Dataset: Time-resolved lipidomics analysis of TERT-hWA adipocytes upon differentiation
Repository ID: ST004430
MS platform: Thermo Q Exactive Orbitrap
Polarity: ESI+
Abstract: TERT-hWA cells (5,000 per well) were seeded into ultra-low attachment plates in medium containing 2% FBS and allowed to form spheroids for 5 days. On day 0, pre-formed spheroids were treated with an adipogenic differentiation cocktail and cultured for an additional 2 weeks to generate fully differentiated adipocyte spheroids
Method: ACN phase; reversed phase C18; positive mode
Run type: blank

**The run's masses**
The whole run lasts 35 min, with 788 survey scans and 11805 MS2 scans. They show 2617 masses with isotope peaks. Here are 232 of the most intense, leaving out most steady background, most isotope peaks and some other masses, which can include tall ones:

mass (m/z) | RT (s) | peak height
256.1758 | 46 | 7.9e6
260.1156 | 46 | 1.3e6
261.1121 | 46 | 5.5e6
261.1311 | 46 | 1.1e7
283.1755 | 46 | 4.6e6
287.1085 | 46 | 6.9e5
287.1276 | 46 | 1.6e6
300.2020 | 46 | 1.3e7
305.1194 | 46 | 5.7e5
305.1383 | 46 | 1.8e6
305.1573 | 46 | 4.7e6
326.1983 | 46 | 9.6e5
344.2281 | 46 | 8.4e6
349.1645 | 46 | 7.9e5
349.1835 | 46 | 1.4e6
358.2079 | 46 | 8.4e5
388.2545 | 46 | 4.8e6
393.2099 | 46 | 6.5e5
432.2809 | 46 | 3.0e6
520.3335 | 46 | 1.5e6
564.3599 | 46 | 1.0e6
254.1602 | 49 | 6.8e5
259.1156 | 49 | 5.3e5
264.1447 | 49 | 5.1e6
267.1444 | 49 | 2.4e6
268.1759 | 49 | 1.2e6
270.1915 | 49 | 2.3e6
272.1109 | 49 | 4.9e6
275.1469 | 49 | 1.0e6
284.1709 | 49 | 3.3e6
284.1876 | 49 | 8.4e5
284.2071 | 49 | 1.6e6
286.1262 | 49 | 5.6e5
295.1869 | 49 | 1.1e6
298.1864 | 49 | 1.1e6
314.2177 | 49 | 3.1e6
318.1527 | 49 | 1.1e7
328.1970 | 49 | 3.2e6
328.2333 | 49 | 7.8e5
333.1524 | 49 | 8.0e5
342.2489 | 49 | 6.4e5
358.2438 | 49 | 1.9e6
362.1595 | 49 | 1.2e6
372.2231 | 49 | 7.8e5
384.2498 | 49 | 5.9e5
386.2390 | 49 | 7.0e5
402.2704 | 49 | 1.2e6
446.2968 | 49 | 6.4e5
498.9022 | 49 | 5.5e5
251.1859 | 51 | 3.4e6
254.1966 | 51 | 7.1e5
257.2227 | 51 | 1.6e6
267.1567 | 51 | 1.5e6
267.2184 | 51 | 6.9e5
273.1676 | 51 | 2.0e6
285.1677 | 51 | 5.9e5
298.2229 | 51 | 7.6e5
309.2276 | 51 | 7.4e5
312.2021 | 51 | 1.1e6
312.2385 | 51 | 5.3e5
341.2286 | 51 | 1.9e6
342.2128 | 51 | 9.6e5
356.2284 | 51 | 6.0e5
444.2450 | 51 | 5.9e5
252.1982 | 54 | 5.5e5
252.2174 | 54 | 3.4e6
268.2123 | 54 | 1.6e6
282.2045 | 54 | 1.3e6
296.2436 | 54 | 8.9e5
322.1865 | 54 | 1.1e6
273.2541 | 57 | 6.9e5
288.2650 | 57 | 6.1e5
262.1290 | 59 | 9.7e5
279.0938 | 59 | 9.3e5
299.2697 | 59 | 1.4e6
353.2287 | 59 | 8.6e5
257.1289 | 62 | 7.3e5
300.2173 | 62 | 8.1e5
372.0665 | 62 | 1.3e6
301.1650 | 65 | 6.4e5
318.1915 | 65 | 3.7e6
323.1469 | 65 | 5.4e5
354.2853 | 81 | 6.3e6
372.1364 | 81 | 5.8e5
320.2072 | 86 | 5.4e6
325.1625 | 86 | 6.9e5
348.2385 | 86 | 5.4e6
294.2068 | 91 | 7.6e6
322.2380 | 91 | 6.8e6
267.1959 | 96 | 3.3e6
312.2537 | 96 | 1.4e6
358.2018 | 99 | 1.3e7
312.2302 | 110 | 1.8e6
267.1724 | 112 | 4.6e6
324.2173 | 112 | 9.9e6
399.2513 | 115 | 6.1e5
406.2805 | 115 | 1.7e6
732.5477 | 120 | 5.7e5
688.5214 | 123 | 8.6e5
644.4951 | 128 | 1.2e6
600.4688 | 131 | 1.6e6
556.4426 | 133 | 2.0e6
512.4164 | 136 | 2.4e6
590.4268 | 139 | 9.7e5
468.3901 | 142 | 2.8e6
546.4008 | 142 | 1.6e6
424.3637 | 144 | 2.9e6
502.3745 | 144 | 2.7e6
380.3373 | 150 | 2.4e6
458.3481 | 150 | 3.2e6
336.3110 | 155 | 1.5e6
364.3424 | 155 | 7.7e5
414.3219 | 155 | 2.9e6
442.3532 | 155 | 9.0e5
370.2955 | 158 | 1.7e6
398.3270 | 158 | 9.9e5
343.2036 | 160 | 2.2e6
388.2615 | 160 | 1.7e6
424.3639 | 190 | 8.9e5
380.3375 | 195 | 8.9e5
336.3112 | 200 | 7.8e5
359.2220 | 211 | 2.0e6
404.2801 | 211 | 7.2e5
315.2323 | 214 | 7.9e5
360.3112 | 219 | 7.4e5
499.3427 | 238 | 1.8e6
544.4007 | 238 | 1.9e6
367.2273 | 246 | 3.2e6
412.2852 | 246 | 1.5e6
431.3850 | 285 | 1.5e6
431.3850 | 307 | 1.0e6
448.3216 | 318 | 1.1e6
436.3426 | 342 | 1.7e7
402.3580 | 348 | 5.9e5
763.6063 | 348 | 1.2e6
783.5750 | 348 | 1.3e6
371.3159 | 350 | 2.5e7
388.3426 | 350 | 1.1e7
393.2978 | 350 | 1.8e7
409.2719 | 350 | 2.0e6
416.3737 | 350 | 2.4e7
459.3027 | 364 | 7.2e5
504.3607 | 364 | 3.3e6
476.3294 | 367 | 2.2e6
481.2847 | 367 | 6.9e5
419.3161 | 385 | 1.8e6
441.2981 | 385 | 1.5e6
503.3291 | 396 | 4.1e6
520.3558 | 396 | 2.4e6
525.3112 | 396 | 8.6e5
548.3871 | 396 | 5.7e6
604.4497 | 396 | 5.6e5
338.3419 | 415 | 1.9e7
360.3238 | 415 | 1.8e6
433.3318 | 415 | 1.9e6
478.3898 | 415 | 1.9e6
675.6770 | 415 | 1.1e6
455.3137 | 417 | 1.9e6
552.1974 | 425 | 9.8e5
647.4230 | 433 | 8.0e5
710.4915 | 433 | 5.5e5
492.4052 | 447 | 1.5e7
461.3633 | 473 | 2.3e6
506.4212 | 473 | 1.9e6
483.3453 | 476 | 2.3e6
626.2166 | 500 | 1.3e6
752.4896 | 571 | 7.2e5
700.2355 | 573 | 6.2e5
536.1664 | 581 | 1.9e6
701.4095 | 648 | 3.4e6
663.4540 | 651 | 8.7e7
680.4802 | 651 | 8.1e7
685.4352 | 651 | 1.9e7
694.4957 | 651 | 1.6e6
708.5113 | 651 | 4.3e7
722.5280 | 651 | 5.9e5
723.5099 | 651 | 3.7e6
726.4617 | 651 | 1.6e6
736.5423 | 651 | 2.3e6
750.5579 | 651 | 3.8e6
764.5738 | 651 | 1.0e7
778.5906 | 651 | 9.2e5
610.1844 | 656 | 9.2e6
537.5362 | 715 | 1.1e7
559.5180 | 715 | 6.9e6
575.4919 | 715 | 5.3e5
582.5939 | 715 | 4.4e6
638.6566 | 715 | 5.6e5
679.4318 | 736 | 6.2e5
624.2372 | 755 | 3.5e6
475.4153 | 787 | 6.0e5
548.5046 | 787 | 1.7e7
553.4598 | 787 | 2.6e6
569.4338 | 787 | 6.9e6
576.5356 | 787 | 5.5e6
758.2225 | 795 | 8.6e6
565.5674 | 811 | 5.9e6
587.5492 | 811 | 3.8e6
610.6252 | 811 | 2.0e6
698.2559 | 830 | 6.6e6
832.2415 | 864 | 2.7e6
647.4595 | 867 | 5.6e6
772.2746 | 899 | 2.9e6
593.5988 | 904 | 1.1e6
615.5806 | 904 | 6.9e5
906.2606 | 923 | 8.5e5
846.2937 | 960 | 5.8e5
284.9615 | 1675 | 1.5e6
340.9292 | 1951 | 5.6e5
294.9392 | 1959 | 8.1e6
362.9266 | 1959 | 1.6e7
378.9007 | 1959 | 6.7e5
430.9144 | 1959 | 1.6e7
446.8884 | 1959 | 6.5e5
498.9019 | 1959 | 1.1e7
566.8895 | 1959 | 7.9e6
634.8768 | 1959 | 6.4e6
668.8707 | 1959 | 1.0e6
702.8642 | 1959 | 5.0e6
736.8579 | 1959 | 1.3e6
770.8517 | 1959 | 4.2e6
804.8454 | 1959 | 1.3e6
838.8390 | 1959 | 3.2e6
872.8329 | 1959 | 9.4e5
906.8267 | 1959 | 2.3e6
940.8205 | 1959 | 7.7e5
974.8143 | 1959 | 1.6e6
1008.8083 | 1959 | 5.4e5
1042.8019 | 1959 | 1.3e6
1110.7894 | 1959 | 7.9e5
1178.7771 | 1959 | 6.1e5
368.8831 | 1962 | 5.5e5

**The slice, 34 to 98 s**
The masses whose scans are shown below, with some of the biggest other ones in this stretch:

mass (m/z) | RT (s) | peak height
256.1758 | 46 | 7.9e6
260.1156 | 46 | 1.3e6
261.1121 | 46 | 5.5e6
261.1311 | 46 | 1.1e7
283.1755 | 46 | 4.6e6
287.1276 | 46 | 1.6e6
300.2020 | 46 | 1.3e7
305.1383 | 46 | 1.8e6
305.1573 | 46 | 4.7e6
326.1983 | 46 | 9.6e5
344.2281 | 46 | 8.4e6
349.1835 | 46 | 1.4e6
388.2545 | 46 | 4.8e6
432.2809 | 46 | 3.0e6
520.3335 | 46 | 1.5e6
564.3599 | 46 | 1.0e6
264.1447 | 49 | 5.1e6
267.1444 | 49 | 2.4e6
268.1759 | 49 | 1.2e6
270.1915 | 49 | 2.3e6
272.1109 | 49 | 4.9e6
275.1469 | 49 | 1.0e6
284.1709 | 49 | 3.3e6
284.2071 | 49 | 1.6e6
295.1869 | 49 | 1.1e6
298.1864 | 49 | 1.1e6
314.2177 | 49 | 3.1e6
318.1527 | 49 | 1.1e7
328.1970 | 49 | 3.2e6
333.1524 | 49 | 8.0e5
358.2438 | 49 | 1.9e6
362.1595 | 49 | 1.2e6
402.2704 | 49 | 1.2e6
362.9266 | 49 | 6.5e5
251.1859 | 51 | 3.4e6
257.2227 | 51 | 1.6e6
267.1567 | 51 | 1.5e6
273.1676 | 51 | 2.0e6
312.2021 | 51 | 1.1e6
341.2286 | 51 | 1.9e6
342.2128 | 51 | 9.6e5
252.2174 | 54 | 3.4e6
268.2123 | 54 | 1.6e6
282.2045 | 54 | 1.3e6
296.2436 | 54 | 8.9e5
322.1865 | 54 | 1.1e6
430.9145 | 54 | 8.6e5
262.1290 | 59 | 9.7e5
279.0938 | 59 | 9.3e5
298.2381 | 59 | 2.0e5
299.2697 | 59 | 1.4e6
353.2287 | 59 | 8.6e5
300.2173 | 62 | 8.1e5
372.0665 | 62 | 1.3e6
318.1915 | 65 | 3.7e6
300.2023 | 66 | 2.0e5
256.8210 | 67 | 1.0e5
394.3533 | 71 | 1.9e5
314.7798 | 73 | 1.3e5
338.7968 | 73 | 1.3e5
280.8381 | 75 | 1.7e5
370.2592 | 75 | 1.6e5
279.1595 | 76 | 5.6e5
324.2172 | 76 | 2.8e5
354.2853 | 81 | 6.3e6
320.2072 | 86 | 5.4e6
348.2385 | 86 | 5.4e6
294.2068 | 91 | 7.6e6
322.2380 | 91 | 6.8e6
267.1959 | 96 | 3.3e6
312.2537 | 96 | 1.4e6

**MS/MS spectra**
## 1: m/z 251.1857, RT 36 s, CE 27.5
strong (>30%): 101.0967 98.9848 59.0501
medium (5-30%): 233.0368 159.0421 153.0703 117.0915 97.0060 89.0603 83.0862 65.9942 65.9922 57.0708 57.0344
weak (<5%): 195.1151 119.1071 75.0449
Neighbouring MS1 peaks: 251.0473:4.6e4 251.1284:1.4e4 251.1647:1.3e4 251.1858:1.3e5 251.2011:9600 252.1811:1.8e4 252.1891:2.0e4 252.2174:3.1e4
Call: C12H27O5+; most likely C12H26O5 as [M+H]+. No structure assigned. (p = 0.96).
Fragment ions: 119.1071 = C6H15O2+; 117.0915 = C6H13O2+; 101.0967 = C6H13O+; 89.0603 = C4H9O2+; 83.0862 = C6H11+; 75.0449 = C3H7O2+; 59.0501 = C3H7O+; 57.0708 = C4H9+; 57.0344 = C3H5O+
Chance of each structure for C12H26O5 [M+H]+: Tetrapropylene glycol, CC(O)COC(C)COC(C)COC(C)CO, p=0.31; 1-[2-[2-(2-hydroxypropoxy)propoxy]propoxy]propan-2-ol, CC(O)COCC(C)OCC(C)OCC(C)O, p=0.06; 3-[3-[3-(3-hydroxypropoxy)propoxy]propoxy]propan-1-ol, OCCCOCCCOCCCOCCCO, p=0.05; CC(O)COC(C)COCC(C)OCC(C)O, p=0.03; something else, p=0.55

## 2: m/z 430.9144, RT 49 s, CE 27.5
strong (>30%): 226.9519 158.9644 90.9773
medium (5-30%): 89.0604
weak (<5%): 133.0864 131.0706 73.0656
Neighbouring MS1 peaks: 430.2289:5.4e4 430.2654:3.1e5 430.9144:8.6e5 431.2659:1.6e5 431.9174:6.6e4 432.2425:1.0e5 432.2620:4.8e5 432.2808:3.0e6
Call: Likely salt cluster ion. (p = 0.84)

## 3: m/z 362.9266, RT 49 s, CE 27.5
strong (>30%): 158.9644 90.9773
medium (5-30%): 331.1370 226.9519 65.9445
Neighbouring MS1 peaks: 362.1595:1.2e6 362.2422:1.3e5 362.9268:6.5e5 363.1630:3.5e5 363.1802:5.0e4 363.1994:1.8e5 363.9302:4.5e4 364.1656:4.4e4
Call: Likely salt cluster ion. (p = 0.94)

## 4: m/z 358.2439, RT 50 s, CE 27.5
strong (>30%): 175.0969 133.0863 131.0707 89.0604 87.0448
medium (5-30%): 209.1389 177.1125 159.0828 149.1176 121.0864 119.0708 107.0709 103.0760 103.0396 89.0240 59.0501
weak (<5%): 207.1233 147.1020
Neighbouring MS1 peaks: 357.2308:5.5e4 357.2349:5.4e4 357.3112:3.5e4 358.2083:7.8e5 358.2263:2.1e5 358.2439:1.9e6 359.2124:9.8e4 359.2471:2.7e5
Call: Ion formula probably C15H36NO8+. (p = 0.65).
Fragment ions: 209.1389 = C9H21O5+; 177.1125 = C8H17O4+; 175.0969 = C8H15O4+; 149.1176 = C7H17O3+; 147.1020 = C7H15O3+; 133.0863 = C6H13O3+; 131.0707 = C6H11O3+; 121.0864 = C5H13O3+; 119.0708 = C5H11O3+; 107.0709 = C4H11O3+; 103.0760 = C5H11O2+; 103.0396 = C4H7O3+; 89.0604 = C4H9O2+; 89.0240 = C3H5O3+; 87.0448 = C4H7O2+; 59.0501 = C3H7O+
Chance of each structure for C15H32O8 [M+NH4]+: COCCOCCOCCOCCOCCOCCOCCO, p=0.14; OCCCOCCOCCOCCOCCOCCOCCO, p=0.11; something else, p=0.75

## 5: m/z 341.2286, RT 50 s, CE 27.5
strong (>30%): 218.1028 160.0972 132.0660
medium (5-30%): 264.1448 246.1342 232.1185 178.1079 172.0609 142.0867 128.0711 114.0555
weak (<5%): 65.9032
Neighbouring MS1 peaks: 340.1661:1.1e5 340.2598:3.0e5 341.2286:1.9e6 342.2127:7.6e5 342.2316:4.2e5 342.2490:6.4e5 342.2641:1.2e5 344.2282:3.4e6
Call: Ion formula probably C14H33N2O7+. Another ion of the same compound would help confirm this. (p = 0.83).
Fragment ions: 264.1448 = C11H22NO6+; 246.1342 = C11H20NO5+; 178.1079 = C7H16NO4+; 172.0609 = C7H10NO4+; 160.0972 = C7H14NO3+; 142.0867 = C7H12NO2+; 132.0660 = C5H10NO3+; 128.0711 = C6H10NO2+; 114.0555 = C5H8NO2+

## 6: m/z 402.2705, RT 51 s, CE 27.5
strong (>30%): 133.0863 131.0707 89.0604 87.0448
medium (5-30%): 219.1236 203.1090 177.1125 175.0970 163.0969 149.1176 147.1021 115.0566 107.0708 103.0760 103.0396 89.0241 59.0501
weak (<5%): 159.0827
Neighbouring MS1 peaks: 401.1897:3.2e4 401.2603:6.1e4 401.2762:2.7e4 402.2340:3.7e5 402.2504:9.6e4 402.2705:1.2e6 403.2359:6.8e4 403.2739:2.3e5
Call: C17H40NO9+; most likely C17H36O9 as [M+NH4]+. No structure assigned. (p = 0.86). Likely class: Organooxygen compounds.
Fragment ions: 219.1236 = C10H19O5+; 177.1125 = C8H17O4+; 175.0970 = C8H15O4+; 163.0969 = C7H15O4+; 149.1176 = C7H17O3+; 147.1021 = C7H15O3+; 133.0863 = C6H13O3+; 131.0707 = C6H11O3+; 107.0708 = C4H11O3+; 103.0760 = C5H11O2+; 103.0396 = C4H7O3+; 89.0604 = C4H9O2+; 89.0241 = C3H5O3+; 87.0448 = C4H7O2+; 59.0501 = C3H7O+
Chance of each structure for C17H36O9 [M+NH4]+: COCCOCCOCCOCCOCCOCCOCCOCCO, p=0.28; something else, p=0.72

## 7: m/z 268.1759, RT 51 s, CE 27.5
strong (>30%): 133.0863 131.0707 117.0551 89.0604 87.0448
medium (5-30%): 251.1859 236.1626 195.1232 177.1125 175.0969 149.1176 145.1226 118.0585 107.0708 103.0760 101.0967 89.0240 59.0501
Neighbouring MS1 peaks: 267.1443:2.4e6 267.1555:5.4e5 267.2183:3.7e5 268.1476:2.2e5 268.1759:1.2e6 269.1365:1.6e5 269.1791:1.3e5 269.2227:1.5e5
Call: C11H26NO6+; most likely C11H22O6 as [M+NH4]+. No structure assigned. (p = 0.87).
Fragment ions: 195.1232 = C8H19O5+ (loss of C3H7NO); 177.1125 = C8H17O4+ (loss of C3H9NO2); 175.0969 = C8H15O4+; 149.1176 = C7H17O3+; 145.1226 = C8H17O2+; 133.0863 = C6H13O3+; 131.0707 = C6H11O3+; 117.0551 = C5H9O3+; 107.0708 = C4H11O3+; 103.0760 = C5H11O2+; 101.0967 = C6H13O+; 89.0604 = C4H9O2+; 89.0240 = C3H5O3+; 87.0448 = C4H7O2+; 59.0501 = C3H7O+

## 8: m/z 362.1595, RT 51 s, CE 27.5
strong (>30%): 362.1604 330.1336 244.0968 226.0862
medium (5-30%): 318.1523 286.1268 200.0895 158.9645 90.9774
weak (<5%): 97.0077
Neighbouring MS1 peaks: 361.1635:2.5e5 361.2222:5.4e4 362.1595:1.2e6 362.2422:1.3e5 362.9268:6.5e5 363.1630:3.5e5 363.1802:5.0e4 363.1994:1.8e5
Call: Losses from the precursor: CH4O to 330.1336. Tentative formulas, best first: C19H24NO6+ 0.58. If C19H24NO6+: fragment formulas: 330.1336 C18H20NO5+, 244.0968 C14H14NO3+, 226.0862 C14H12NO2+.

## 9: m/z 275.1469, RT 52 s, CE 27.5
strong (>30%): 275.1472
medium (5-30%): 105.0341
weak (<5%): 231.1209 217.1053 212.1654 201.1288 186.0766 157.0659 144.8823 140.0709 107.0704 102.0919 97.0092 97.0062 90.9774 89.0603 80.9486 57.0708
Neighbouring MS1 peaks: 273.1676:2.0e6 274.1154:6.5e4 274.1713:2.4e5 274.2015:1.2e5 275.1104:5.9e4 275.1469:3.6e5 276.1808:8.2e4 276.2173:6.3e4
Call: Ion formula probably C11H24NaO6+. Another ion of the same compound would help confirm this.

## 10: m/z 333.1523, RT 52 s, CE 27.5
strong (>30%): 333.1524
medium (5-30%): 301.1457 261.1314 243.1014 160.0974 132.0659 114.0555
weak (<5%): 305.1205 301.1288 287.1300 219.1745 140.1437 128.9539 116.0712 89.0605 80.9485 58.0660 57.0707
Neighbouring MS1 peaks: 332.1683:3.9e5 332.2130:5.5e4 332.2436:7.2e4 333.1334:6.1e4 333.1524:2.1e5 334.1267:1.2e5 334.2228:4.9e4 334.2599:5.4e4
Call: The ion is C13H26NaO8+. Another ion of the same compound would help confirm this.

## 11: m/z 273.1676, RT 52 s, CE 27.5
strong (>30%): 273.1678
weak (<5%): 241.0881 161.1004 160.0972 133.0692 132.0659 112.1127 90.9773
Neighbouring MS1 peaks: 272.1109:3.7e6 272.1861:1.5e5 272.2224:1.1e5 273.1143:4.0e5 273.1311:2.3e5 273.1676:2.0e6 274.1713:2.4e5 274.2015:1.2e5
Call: This mass peaks at the same time as that of scan 1, and the two masses fit one molecule, C12H26O5, as [M+H]+ there and [M+Na]+ here. The ion is then C12H26NaO5+.

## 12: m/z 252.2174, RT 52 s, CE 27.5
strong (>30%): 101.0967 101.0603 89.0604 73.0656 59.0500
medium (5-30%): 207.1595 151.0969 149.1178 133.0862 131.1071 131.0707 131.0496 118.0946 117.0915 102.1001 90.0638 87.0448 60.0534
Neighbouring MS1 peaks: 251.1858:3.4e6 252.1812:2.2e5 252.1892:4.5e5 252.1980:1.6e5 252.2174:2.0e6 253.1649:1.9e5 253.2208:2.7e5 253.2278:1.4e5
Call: C12H30NO4+; most likely C12H26O4 as [M+NH4]+. No structure assigned. (p = 0.77).
Fragment ions: 207.1595 = C10H23O4+ (loss of C2H7N); 151.0969 = C6H15O4+; 149.1178 = C7H17O3+; 133.0862 = C6H13O3+; 131.1071 = C7H15O2+; 131.0707 = C6H11O3+; 117.0915 = C6H13O2+; 101.0967 = C6H13O+; 101.0603 = C5H9O2+; 89.0604 = C4H9O2+; 87.0448 = C4H7O2+; 73.0656 = C4H9O+; 59.0500 = C3H7O+

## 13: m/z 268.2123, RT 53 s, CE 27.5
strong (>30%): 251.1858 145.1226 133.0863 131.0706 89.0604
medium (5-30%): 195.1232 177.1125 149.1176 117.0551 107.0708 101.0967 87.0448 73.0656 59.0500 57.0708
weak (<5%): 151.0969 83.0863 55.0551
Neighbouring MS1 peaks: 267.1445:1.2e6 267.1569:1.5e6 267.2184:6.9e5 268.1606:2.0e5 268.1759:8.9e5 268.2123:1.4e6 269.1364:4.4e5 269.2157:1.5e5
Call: Likely Tetraethyleneglycol monobutyl ether, CCCCOCCOCCOCCOCCO (C12H26O5, [M+NH4]+). (p = 0.88) Likely class: Organooxygen compounds. The spectrum may be mixed.
Fragment ions: 251.1858 = C12H27O5+ (loss of NH3); 195.1232 = C8H19O5+ (piece *OCCOCCOCCOCCO); 151.0969 = C6H15O4+ (piece *OCCOCCOCCO); 149.1176 = C7H17O3+; 145.1226 = C8H17O2+ (piece *CCOCCOCCCC); 133.0863 = C6H13O3+ (piece *CCOCCOCCO); 131.0706 = C6H11O3+; 117.0551 = C5H9O3+; 107.0708 = C4H11O3+ (piece *OCCOCCO); 101.0967 = C6H13O+ (piece *CCOCCCC); 89.0604 = C4H9O2+ (piece *CCOCCO); 87.0448 = C4H7O2+; 83.0863 = C6H11+; 73.0656 = C4H9O+ (piece *OCCCC); 59.0500 = C3H7O+; 57.0708 = C4H9+ (piece *CCCC); 55.0551 = C4H7+
Chance of each structure for C12H26O5 [M+NH4]+: Tetraethyleneglycol monobutyl ether, CCCCOCCOCCOCCOCCO, p=0.88; something else, p=0.12

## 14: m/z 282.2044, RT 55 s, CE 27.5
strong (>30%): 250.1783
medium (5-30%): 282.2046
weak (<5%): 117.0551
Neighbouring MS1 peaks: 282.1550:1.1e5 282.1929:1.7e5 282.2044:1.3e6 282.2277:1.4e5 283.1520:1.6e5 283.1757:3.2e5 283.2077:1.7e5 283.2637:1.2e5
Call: Losses from the precursor: CH4O to 250.1783. Tentative formulas, best first: C14H29NNaO3+ 0.15.

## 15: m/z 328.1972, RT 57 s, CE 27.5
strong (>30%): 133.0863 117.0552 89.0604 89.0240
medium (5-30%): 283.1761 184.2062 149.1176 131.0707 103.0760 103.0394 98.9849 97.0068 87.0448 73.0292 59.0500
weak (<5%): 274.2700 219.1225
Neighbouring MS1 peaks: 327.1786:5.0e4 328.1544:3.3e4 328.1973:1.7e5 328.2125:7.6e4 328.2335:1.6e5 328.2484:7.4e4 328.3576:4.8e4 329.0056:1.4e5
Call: C13H30NO8+; most likely C13H26O8 as [M+NH4]+. No structure assigned. (p = 0.95).
Fragment ions: 283.1761 = C12H27O7+ (loss of CH3NO); 219.1225 = C10H19O5+; 149.1176 = C7H17O3+; 133.0863 = C6H13O3+; 131.0707 = C6H11O3+; 117.0552 = C5H9O3+; 103.0760 = C5H11O2+; 103.0394 = C4H7O3+; 89.0604 = C4H9O2+; 89.0240 = C3H5O3+; 87.0448 = C4H7O2+; 73.0292 = C3H5O2+; 59.0500 = C3H7O+
Chance of each structure for C13H26O8 [M+NH4]+: O=COCCOCCOCCOCCOCCOCCO, p=0.33; CCOC(=O)OCCOCCOCCOCCOCCO (in silico), p=0.06; COC(=O)COCCOCCOCCOCCOCCO, p=0.04; something else, p=0.57

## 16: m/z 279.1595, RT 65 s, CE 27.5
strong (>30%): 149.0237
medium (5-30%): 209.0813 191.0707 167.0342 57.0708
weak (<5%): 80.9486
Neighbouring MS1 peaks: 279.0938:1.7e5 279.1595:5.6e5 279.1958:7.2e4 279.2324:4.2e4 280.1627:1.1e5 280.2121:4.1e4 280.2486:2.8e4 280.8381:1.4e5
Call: C16H23O4+; most likely C16H22O4 as [M+H]+. No structure assigned. (p = 0.96).
Fragment ions: 209.0813 = C11H13O4+ (loss of C5H10); 191.0707 = C11H11O3+ (loss of C5H12O); 167.0342 = C8H7O4+; 149.0237 = C8H5O3+; 57.0708 = C4H9+
Chance of each structure for C16H22O4 [M+H]+: 2-O-pentan-2-yl 1-O-propyl benzene-1,2-dicarboxylate, CCCOC(=O)c1ccccc1C(=O)OC(C)CCC, p=0.06; Dibutyl phthalate, CCCCOC(=O)c1ccccc1C(=O)OCCCC, p=0.04; Diisobutyl phthalate, CC(C)COC(=O)c1ccccc1C(=O)OCC(C)C, p=0.03; something else, p=0.87

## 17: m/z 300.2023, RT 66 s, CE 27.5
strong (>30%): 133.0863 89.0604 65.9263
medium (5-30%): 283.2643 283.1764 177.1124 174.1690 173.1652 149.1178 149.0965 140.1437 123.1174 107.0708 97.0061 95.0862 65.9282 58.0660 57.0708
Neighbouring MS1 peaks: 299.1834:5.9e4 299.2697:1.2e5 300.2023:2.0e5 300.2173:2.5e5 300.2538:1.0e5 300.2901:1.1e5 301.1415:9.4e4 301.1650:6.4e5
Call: The ion is C12H30NO7+. (p = 1.00).
Fragment ions: 283.1764 = C12H27O7+ (loss of NH3); 149.1178 = C7H17O3+; 149.0965 = C10H13O+; 133.0863 = C6H13O3+; 123.1174 = C9H15+; 107.0708 = C4H11O3+; 95.0862 = C7H11+; 89.0604 = C4H9O2+; 57.0708 = C4H9+

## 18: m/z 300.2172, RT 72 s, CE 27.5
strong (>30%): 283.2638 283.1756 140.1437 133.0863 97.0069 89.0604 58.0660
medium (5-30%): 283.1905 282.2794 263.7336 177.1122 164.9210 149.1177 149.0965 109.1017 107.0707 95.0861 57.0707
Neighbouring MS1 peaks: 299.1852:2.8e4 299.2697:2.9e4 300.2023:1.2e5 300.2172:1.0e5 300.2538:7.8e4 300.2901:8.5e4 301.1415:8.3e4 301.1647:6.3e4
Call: The ion is C16H30NO4+. (p = 0.96).
Fragment ions: 283.1905 = C16H27O4+ (loss of NH3); 149.1177 = C7H17O3+; 149.0965 = C10H13O+; 109.1017 = C8H13+; 107.0707 = C4H11O3+; 95.0861 = C7H11+; 57.0707 = C4H9+

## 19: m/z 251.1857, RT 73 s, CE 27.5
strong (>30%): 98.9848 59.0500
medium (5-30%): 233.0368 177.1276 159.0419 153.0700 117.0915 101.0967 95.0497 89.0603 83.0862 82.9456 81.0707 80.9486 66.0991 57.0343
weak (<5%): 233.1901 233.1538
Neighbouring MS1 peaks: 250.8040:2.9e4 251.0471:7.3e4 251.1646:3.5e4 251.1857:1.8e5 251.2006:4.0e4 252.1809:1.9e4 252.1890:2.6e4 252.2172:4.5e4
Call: This mass peaks at the same time as that of scan 13, and the two masses fit one molecule, C12H26O5, as [M+NH4]+ there and [M+H]+ here. The ion is then C12H27O5+.
Fragment ions: 117.0915 = C6H13O2+; 101.0967 = C6H13O+; 95.0497 = C6H7O+; 89.0603 = C4H9O2+; 83.0862 = C6H11+; 81.0707 = C6H9+; 59.0500 = C3H7O+; 57.0343 = C3H5O+
Chance of each structure for C12H26O5 [M+H]+: Tetrapropylene glycol, CC(O)COC(C)COC(C)COC(C)CO, p=0.31; 1-[2-[2-(2-hydroxypropoxy)propoxy]propoxy]propan-2-ol, CC(O)COCC(C)OCC(C)OCC(C)O, p=0.06; 3-[3-[3-(3-hydroxypropoxy)propoxy]propoxy]propan-1-ol, OCCCOCCCOCCCOCCCO, p=0.05; CC(O)COC(C)COCC(C)OCC(C)O, p=0.03; something else, p=0.55

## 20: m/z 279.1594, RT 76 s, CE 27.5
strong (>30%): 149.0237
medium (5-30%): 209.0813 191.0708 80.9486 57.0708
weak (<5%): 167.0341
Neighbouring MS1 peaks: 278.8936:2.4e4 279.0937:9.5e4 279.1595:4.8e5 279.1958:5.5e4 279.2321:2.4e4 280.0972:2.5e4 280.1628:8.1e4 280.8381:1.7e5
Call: C16H23O4+; most likely C16H22O4 as [M+H]+. No structure assigned. (p = 0.96). Likely class: Benzene and substituted derivatives.
Fragment ions: 209.0813 = C11H13O4+ (loss of C5H10); 191.0708 = C11H11O3+ (loss of C5H12O); 167.0341 = C8H7O4+; 149.0237 = C8H5O3+; 57.0708 = C4H9+
Chance of each structure for C16H22O4 [M+H]+: 2-O-pentan-2-yl 1-O-propyl benzene-1,2-dicarboxylate, CCCOC(=O)c1ccccc1C(=O)OC(C)CCC, p=0.06; Dibutyl phthalate, CCCCOC(=O)c1ccccc1C(=O)OCCCC, p=0.04; Diisobutyl phthalate, CC(C)COC(=O)c1ccccc1C(=O)OCC(C)C, p=0.03; something else, p=0.87

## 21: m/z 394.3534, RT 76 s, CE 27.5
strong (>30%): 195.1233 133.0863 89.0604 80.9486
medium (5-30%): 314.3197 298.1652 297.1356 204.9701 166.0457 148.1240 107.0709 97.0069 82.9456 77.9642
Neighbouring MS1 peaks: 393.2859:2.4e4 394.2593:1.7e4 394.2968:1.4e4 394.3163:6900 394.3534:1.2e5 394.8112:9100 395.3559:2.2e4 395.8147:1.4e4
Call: C21H48NO5+; most likely C21H44O5 as [M+NH4]+. No structure assigned. (p = 0.90).
Fragment ions: 195.1233 = C8H19O5+; 107.0709 = C4H11O3+
Chance of each structure for C21H44O5 [M+NH4]+: 2-[2-[2-(2-tridecoxyethoxy)ethoxy]ethoxy]ethanol, CCCCCCCCCCCCCOCCOCCOCCOCCO, p=0.23; CCCCCCCCCCCC(C)OCCOCCOCCOCCO (in silico), p=0.04; something else, p=0.73

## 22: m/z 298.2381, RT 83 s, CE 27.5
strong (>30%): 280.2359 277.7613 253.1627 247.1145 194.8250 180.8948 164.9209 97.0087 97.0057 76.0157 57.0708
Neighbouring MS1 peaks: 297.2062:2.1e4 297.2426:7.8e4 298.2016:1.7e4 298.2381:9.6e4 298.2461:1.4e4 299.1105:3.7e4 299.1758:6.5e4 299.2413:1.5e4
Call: Ion formula probably C17H32NO3+. Some main peaks are unassigned, so the spectrum may be mixed.

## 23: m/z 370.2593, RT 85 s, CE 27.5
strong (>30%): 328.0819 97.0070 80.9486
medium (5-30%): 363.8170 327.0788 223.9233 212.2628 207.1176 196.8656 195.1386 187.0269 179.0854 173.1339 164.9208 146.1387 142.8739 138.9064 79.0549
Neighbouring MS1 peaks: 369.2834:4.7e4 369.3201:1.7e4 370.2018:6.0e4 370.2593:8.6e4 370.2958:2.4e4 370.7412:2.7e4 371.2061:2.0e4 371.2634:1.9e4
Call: Ion formula probably C20H36NO5+. This scan alone may not settle the call. Some main peaks are unassigned, so the spectrum may be mixed. The spectrum may be mixed.

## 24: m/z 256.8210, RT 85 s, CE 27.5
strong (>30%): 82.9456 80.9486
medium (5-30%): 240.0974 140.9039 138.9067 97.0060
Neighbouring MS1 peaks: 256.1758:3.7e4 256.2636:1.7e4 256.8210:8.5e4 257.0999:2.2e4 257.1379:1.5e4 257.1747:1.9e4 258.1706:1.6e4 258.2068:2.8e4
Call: Likely inorganic or metal-containing ion. (p = 0.80) The spectrum may be mixed.

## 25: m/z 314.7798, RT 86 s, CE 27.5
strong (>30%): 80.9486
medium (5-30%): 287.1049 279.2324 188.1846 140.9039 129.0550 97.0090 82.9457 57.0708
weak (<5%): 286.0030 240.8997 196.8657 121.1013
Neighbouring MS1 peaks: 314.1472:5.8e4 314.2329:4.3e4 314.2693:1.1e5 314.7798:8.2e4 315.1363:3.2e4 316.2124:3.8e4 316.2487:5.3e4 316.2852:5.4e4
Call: Likely inorganic or metal-containing ion. (p = 0.80) The spectrum may be mixed.

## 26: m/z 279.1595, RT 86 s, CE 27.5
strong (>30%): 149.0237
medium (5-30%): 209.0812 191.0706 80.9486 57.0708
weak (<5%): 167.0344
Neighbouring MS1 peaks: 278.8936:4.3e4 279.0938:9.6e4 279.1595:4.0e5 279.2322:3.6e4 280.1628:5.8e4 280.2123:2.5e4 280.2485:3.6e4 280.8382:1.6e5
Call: C16H23O4+; most likely C16H22O4 as [M+H]+. No structure assigned. (p = 0.94).
Fragment ions: 209.0812 = C11H13O4+ (loss of C5H10); 191.0706 = C11H11O3+ (loss of C5H12O); 167.0344 = C8H7O4+; 149.0237 = C8H5O3+; 57.0708 = C4H9+
Chance of each structure for C16H22O4 [M+H]+: 2-O-pentan-2-yl 1-O-propyl benzene-1,2-dicarboxylate, CCCOC(=O)c1ccccc1C(=O)OC(C)CCC, p=0.05; Dibutyl phthalate, CCCCOC(=O)c1ccccc1C(=O)OCCCC, p=0.04; Diisobutyl phthalate, CC(C)COC(=O)c1ccccc1C(=O)OCC(C)C, p=0.03; something else, p=0.88

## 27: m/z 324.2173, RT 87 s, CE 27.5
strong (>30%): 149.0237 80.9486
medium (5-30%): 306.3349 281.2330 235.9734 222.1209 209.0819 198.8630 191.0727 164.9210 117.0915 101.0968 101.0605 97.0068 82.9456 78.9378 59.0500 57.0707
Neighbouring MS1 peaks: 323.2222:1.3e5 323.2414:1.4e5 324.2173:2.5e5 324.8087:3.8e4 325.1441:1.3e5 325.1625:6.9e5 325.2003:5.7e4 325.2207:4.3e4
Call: C18H30NO4+; most likely C18H26O4 as [M+NH4]+. No structure assigned. Some main peaks are unassigned, so the spectrum may be mixed.

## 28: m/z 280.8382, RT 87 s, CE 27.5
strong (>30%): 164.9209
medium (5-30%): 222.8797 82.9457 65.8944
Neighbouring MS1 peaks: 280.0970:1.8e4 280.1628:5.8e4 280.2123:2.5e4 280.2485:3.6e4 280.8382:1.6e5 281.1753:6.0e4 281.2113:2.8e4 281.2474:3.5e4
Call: Likely inorganic or metal-containing ion. (p = 0.80)

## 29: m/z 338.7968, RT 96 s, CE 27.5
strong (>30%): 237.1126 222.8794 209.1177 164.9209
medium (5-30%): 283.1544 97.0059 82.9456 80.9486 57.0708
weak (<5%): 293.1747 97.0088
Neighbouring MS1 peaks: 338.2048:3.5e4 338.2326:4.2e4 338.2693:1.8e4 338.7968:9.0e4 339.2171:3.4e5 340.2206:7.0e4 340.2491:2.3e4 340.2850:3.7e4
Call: Likely inorganic or metal-containing ion. This scan alone may not settle the call. (p = 0.78) The spectrum may be mixed.

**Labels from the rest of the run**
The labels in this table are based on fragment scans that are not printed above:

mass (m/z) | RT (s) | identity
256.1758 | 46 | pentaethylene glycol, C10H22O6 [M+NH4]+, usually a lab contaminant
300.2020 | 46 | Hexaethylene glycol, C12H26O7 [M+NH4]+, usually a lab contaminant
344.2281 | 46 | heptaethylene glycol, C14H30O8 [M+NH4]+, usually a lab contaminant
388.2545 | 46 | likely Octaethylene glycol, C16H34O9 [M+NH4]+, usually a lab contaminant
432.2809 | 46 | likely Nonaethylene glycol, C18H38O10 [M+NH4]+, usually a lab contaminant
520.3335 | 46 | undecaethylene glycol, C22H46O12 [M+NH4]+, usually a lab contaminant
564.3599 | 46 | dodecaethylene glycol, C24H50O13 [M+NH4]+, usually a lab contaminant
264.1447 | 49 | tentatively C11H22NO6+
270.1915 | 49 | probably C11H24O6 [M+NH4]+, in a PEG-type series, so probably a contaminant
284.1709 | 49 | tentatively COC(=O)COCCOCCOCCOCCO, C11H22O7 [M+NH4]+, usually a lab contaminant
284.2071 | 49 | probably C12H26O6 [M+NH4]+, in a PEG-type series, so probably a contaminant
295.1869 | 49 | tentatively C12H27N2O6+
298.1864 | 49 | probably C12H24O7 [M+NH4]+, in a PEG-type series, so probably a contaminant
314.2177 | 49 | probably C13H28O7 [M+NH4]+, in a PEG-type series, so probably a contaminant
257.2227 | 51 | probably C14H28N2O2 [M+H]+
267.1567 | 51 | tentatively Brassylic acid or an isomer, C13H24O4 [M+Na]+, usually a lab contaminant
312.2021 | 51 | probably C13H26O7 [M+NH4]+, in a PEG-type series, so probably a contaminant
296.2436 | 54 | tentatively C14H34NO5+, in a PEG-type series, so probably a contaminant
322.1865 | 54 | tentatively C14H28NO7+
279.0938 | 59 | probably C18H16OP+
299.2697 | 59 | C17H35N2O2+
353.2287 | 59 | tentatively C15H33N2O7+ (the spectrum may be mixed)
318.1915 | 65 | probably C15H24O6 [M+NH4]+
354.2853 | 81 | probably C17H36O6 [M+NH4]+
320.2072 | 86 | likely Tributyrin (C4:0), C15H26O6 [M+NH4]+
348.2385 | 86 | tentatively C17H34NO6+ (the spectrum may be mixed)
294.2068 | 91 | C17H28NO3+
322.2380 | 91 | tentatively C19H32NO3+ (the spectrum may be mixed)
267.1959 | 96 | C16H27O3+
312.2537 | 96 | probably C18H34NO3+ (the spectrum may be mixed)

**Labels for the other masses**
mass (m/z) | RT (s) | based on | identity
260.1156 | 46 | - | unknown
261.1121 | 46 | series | likely an ethoxylated polymer, in a series with steps of C2H4O
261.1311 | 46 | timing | probably [M+Na]+ of the molecule that gives 256.1758 (pentaethylene glycol), usually a lab contaminant
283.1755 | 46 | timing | probably [M+H]+ of the molecule that gives 300.2020 (Hexaethylene glycol), usually a lab contaminant
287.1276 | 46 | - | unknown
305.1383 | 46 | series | likely an ethoxylated polymer, in a series with steps of C2H4O
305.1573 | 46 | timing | probably [M+Na]+ of the molecule that gives 300.2020 (Hexaethylene glycol), usually a lab contaminant
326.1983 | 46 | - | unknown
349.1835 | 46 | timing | probably [M+Na]+ of the molecule that gives 344.2281 (heptaethylene glycol), usually a lab contaminant
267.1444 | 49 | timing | probably [M+H]+ of the molecule that gives 284.1709 (tentatively COC(=O)COCCOCCOCCOCCO), usually a lab contaminant
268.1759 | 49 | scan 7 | probably C11H22O6 [M+NH4]+, in a PEG-type series, so probably a contaminant
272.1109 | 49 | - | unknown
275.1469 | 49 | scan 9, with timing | probably [M+Na]+ of the molecule that gives 270.1915 (C11H24O6), in a PEG-type series, so probably a contaminant
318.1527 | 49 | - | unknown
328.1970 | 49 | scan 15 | probably C13H26O8 [M+NH4]+, in a PEG-type series, so probably a contaminant
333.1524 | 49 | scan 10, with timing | probably [M+Na]+ of the molecule that gives 328.1970 (C13H26O8), in a PEG-type series, so probably a contaminant
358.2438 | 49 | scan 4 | tentatively C15H36NO8+, in a PEG-type series, so probably a contaminant
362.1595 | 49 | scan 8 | unknown
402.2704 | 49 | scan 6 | probably C17H36O9 [M+NH4]+, in a PEG-type series, so probably a contaminant
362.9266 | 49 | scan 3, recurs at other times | probably a salt cluster ion (perhaps background, or a peak's tail)
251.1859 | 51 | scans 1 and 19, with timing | probably [M+H]+ of the molecule that gives 268.2123 (likely Tetraethyleneglycol monobutyl ether), usually a lab contaminant
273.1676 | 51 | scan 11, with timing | probably [M+Na]+ of the molecule that gives 268.2123 (likely Tetraethyleneglycol monobutyl ether), usually a lab contaminant
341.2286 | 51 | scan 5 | tentatively C14H33N2O7+
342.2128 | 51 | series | likely an ethoxylated polymer, in a series with steps of C2H4O
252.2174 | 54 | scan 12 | probably C12H26O4 [M+NH4]+, in a PEG-type series, so probably a contaminant
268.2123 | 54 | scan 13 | likely Tetraethyleneglycol monobutyl ether, C12H26O5 [M+NH4]+ (the spectrum may be mixed), usually a lab contaminant
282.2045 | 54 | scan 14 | unknown
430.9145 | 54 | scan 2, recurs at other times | probably a salt cluster ion (perhaps background, or a peak's tail)
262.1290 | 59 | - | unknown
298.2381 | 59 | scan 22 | tentatively C17H32NO3+ (the spectrum may be mixed)
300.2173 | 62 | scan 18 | C16H30NO4+
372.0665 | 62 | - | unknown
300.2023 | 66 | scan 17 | C12H30NO7+
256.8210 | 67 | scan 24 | probably an inorganic or metal-containing ion
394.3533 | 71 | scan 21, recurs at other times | probably C21H44O5 [M+NH4]+ (perhaps background, or a peak's tail)
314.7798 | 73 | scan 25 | probably an inorganic or metal-containing ion
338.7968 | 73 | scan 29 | probably an inorganic or metal-containing ion
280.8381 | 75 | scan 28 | probably an inorganic or metal-containing ion
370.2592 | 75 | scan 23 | tentatively C20H36NO5+ (the spectrum may be mixed)
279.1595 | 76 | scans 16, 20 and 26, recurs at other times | probably C16H22O4 [M+H]+ (perhaps background, or a peak's tail)
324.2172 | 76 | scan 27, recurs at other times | probably C18H26O4 [M+NH4]+ (the spectrum may be mixed) (perhaps background, or a peak's tail)

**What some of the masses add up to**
- At 46 s, 3 masses probably come from one molecule, Hexaethylene glycol (C12H26O7), usually a lab contaminant: 300.2020 [M+NH4]+, 283.1755 [M+H]+ and 305.1573 [M+Na]+.
- At 46 s, 2 masses probably come from one molecule, heptaethylene glycol (C14H30O8), usually a lab contaminant: 344.2281 [M+NH4]+ and 349.1835 [M+Na]+.
- At 46 s, 2 masses probably come from one molecule, pentaethylene glycol (C10H22O6), usually a lab contaminant: 256.1758 [M+NH4]+ and 261.1311 [M+Na]+.
- At 49 s, 2 masses probably come from one molecule, tentatively COC(=O)COCCOCCOCCOCCO (C11H22O7), usually a lab contaminant: 284.1709 [M+NH4]+ and 267.1444 [M+H]+.
- At 49 s, 2 masses probably come from one molecule, C13H26O8, in a PEG-type series, so probably a contaminant: 328.1970 [M+NH4]+ and 333.1524 [M+Na]+.
- At 49 s, 2 masses probably come from one molecule, C11H24O6, in a PEG-type series, so probably a contaminant: 270.1915 [M+NH4]+ and 275.1469 [M+Na]+.
- At 54 s, 3 masses probably come from one molecule, likely Tetraethyleneglycol monobutyl ether (C12H26O5), usually a lab contaminant: 268.2123 [M+NH4]+, 251.1859 [M+H]+ and 273.1676 [M+Na]+.